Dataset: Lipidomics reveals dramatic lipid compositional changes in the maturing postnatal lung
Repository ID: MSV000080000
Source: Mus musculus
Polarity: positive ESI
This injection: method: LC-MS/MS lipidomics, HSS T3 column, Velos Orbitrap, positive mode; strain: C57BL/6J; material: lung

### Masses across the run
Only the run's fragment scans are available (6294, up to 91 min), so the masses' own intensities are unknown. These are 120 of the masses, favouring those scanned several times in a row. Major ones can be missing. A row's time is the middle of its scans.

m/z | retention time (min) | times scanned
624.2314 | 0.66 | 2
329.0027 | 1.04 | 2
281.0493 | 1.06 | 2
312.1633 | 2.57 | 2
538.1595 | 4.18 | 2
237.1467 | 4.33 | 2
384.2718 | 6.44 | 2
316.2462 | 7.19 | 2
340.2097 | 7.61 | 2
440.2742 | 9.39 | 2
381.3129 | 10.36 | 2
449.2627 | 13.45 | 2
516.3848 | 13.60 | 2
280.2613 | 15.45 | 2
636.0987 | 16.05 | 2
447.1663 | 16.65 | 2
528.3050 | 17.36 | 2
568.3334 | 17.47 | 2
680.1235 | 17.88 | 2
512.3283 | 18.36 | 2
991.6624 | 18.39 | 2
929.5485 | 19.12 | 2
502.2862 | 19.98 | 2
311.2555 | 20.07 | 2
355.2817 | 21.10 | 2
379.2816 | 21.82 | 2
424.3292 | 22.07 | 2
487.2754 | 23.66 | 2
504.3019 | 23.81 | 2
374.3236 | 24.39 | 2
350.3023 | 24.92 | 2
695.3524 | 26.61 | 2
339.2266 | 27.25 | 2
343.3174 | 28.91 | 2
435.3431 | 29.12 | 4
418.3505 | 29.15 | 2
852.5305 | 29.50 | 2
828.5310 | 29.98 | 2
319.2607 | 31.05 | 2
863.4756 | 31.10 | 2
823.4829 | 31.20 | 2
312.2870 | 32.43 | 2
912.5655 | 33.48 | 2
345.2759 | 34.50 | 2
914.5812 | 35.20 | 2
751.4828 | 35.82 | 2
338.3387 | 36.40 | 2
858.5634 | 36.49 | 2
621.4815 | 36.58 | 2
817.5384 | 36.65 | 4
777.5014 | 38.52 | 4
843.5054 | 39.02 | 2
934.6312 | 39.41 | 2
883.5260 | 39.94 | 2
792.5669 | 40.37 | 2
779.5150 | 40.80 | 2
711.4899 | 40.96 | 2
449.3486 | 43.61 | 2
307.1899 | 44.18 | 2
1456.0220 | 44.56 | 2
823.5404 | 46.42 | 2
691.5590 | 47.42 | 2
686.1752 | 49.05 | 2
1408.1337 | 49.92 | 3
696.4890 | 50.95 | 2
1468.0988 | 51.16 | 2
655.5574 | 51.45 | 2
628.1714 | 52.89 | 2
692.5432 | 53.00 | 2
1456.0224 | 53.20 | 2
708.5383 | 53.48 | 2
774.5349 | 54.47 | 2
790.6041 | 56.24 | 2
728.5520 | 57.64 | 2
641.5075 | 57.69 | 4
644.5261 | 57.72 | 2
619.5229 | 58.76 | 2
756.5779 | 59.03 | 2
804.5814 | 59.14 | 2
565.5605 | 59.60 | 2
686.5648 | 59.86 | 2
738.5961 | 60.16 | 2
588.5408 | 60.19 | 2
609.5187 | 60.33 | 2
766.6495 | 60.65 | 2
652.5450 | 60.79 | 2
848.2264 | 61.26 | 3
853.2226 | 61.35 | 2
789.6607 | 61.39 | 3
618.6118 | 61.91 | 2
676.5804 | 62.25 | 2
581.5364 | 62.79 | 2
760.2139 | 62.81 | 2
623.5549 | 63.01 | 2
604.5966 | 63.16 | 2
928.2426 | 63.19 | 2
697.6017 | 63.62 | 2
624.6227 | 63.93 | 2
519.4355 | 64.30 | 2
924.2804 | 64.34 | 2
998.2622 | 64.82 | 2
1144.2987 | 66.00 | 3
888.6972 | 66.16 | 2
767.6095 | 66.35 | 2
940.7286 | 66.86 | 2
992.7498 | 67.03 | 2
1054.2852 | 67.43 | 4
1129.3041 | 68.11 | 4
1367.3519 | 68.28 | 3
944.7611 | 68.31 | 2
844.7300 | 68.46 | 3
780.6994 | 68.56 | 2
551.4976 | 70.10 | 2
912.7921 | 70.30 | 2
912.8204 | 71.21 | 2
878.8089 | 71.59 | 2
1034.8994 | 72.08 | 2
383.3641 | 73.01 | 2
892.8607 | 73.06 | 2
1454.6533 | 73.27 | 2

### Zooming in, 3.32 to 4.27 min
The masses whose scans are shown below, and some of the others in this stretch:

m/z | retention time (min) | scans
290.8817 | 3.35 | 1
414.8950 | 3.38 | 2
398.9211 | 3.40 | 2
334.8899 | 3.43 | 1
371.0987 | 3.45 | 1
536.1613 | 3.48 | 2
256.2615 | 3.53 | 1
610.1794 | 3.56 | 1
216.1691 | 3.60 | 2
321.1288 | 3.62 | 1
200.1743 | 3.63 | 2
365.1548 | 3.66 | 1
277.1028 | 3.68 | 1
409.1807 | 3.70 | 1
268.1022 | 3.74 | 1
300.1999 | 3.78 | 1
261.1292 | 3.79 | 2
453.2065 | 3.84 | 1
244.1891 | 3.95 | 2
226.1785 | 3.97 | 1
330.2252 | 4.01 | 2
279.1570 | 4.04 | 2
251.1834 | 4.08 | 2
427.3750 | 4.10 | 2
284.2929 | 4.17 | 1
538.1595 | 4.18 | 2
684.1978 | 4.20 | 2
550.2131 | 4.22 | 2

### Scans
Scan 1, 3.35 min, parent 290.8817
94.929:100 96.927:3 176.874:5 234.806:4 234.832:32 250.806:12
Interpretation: Likely inorganic or metal-containing ion. (p = 0.80)

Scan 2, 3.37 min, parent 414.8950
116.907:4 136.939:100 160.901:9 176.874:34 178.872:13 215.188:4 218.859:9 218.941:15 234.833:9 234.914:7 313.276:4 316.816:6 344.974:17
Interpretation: Likely inorganic or metal-containing ion. (p = 0.80)

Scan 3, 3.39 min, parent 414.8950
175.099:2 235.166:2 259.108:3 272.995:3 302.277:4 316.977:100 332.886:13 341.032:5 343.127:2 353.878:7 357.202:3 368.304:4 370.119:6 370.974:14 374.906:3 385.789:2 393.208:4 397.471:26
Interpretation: Likely inorganic or metal-containing ion. This scan alone may not settle the call. (p = 0.78)

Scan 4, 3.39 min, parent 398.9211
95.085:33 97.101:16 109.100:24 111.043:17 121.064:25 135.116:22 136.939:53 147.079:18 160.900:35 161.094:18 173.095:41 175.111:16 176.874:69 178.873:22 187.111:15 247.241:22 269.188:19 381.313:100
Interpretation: By mass alone: 135.116 C10H15+, 121.064 C8H9O+, 111.043 C6H7O2+, 109.100 C8H13+, 97.101 C7H13+, 95.085 C7H11+.

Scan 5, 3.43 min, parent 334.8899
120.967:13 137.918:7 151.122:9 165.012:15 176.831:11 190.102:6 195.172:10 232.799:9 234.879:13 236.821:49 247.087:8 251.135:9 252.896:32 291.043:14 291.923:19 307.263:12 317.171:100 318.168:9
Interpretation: Likely inorganic or metal-containing ion. This scan alone may not settle the call. (p = 0.73)

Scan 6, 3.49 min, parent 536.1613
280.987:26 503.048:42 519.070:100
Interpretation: Likely siloxane background ion. This scan alone may not settle the call. (p = 0.93)

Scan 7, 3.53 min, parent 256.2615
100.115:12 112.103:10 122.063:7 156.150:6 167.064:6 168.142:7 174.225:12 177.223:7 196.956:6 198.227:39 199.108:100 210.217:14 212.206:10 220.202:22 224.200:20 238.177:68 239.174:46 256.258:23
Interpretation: Best ion formula, uncertain: C16H34NO+. This scan alone may not settle the call. Much of the strong signal is not assigned to this ion.

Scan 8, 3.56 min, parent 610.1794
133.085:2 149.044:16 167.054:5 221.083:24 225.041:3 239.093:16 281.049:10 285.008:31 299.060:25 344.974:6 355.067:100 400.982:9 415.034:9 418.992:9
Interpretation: Likely siloxane background ion. (p = 0.95)

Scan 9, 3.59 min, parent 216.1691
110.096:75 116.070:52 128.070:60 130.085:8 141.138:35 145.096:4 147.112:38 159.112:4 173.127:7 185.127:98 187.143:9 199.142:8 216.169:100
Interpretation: Ion formula C10H22N3O2+; adduct and structure open. (p = 0.97). Class: Carboxylic acids and derivatives.
Peak assignments:
- 216.169 = C10H22N3O2+ (precursor)
- 199.142 = C10H19N2O2+ (loss of NH3)
- 187.143 = C9H19N2O2+ (loss of CH3N)
- 185.127 = C9H17N2O2+ (loss of CH5N)
- 173.127 = C8H17N2O2+ (loss of C2H5N)
- 159.112 = C7H15N2O2+ (loss of C3H7N)
- 147.112 = C6H15N2O2+ (loss of C4H7N)
- 141.138 = C8H17N2+ (loss of C2H5NO2)
- 130.085 = C6H12NO2+ (loss of C4H10N2)
- 128.070 = C6H10NO2+ (loss of C4H12N2)
- 116.070 = C5H10NO2+
- 110.096 = C7H12N+

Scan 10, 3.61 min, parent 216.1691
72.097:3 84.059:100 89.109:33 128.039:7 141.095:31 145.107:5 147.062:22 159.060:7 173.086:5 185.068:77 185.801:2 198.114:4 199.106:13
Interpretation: Ion formula C10H22N3O2+; adduct and structure open. This scan alone may not settle the call. Much of the strong signal is not assigned to this ion.

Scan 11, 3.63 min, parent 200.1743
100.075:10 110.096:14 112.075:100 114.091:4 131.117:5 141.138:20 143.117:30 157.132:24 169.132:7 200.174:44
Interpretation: Ranked ion formulas (unconfirmed): C10H22N3O+ 0.70. Top candidate: [M+H]+ of C10H21N3O. If C10H22N3O+: peaks explained: 169.132 C9H17N2O+, 157.132 C8H17N2O+, 143.117 C7H15N2O+, 141.138 C8H17N2+, 131.117 C6H15N2O+, 114.091 C6H12NO+, 112.075 C6H10NO+, 110.096 C7H12N+, 100.075 C5H10NO+.

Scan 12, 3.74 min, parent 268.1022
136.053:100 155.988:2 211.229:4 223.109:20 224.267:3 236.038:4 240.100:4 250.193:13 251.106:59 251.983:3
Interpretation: Best ion formula, uncertain: C10H14N5O4+. This scan alone may not settle the call.

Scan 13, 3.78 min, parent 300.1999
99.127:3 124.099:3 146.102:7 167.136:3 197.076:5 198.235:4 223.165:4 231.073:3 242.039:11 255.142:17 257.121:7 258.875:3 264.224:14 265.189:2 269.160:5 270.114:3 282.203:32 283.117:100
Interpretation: Losses from the precursor: HCl to 264.224, C2H7N to 255.142.

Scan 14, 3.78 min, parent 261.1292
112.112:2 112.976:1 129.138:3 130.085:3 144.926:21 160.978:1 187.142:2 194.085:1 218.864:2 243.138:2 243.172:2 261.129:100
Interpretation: By mass alone: 130.085 C6H12NO2+, 129.138 C7H17N2+.

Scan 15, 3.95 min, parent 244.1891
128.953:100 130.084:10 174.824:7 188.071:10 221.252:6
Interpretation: Best ion formula, uncertain: C13H26NO3+. This ion alone may not settle the call. Much of the strong signal is not assigned to this ion.

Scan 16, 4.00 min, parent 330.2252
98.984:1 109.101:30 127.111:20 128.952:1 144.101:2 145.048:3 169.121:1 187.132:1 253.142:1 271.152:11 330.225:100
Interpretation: Ion formula C17H32NO5+; adduct and structure open. (p = 0.96).
Peak assignments:
- 330.225 = C17H32NO5+ (precursor)
- 271.152 = C14H23O5+ (loss of C3H9N)
- 145.048 = C6H9O4+
- 144.101 = C7H14NO2+
- 127.111 = C8H15O+
- 109.101 = C8H13+

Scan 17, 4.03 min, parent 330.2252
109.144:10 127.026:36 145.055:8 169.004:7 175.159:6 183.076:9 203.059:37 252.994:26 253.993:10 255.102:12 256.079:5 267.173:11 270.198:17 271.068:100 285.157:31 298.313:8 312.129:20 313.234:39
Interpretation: Ion formula C17H32NO5+; adduct and structure open. This scan alone may not settle the call. Much of the strong signal is not assigned to this ion.

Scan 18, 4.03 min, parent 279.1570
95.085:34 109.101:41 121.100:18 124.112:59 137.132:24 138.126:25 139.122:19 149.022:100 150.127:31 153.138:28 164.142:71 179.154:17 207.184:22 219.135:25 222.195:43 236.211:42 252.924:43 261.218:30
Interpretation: Best ion formula, uncertain: C16H23O4+.

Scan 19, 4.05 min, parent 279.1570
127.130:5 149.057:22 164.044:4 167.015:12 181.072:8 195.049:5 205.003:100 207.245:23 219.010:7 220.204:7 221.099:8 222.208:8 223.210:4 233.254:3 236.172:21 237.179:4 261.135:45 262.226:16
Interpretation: Best ion formula, uncertain: C16H23O4+. This scan alone may not settle the call. Much of the strong signal is not assigned to this ion.

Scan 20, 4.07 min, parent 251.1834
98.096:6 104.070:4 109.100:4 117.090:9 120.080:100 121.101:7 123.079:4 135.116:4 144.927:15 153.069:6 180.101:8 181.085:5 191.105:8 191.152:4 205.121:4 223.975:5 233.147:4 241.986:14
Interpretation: By mass alone: 121.101 C9H13+, 117.090 C6H13O2+, 98.096 C6H12N+.

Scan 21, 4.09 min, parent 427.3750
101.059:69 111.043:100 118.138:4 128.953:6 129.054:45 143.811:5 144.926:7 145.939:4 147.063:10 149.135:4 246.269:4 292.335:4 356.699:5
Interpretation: C26H51O4+; most likely C26H50O4 as [M+H]+. No structure assigned. (p = 0.98). Class: Fatty Acyls.
Peak assignments:
- 129.054 = C6H9O3+
- 111.043 = C6H7O2+
- 101.059 = C5H9O2+
Chance of each structure for C26H50O4 [M+H]+:
- bis(8-methylnonyl) hexanedioate, CC(C)CCCCCCCOC(=O)CCCCC(=O)OCCCCCCCC(C)C, p=0.21
- didecyl hexanedioate, CCCCCCCCCCOC(=O)CCCCC(=O)OCCCCCCCCCC, p=0.08
- bis(5-methyl-2-propan-2-ylhexyl) hexanedioate, CC(C)CCC(COC(=O)CCCCC(=O)OCC(CCC(C)C)C(C)C)C(C)C, p=0.03
- something else, p=0.68

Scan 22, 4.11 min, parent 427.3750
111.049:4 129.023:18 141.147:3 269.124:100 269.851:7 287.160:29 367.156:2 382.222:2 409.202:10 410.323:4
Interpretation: Ion formula C26H51O4+; adduct and structure open. This scan alone may not settle the call. Much of the strong signal is not assigned to this ion.

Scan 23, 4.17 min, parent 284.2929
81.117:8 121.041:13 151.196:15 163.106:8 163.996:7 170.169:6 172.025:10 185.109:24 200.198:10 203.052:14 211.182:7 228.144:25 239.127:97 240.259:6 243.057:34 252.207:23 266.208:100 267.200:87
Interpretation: Best ion formula, uncertain: C18H38NO+. Much of the strong signal is not assigned to this ion.

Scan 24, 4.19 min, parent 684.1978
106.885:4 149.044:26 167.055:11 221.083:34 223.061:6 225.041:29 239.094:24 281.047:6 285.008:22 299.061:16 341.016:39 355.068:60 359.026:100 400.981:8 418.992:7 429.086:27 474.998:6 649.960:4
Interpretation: Likely siloxane background ion. (p = 0.95)

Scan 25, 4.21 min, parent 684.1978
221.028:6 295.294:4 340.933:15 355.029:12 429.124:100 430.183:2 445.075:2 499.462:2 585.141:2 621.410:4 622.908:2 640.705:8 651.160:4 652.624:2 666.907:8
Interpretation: Likely siloxane background ion. This scan alone may not settle the call. (p = 0.93)

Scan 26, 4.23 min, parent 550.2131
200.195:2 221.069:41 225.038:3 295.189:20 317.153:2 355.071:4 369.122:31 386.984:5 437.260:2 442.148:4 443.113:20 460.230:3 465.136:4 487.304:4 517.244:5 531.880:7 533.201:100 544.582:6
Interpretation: Likely siloxane background ion. This scan alone may not settle the call. (p = 0.93)

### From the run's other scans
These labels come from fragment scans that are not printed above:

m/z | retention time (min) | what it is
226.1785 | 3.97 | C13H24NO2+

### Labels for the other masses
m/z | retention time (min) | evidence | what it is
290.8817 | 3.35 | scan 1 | probably an inorganic or metal-containing ion
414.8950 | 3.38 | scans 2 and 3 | probably an inorganic or metal-containing ion
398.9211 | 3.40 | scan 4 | unassigned
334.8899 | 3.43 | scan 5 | probably an inorganic or metal-containing ion
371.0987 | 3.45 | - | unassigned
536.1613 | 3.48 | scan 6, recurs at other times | probably a siloxane background ion (perhaps background, or a peak's tail)
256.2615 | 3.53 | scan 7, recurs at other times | tentatively C16H34NO+ (the spectrum may be mixed) (perhaps background, or a peak's tail)
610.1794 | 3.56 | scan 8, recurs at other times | probably a siloxane background ion (perhaps background, or a peak's tail)
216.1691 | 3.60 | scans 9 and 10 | C10H22N3O2+
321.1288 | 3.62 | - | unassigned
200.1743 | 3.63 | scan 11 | unassigned
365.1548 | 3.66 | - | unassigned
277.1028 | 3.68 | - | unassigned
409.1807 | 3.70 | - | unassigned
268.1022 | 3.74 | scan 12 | tentatively C10H14N5O4+
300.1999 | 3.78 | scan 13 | unassigned
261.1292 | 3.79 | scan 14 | unassigned
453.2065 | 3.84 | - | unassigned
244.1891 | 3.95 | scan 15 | tentatively C13H26NO3+ (the spectrum may be mixed)
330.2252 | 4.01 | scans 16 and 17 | C17H32NO5+
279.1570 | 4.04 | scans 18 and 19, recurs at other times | tentatively C16H23O4+ (perhaps background, or a peak's tail)
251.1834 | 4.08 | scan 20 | unassigned
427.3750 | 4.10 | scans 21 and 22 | probably C26H50O4 [M+H]+
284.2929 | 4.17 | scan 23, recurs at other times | tentatively C18H38NO+ (the spectrum may be mixed) (perhaps background, or a peak's tail)
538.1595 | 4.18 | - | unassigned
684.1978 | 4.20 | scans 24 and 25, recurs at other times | probably a siloxane background ion (perhaps background, or a peak's tail)
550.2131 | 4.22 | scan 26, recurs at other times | probably a siloxane background ion (perhaps background, or a peak's tail)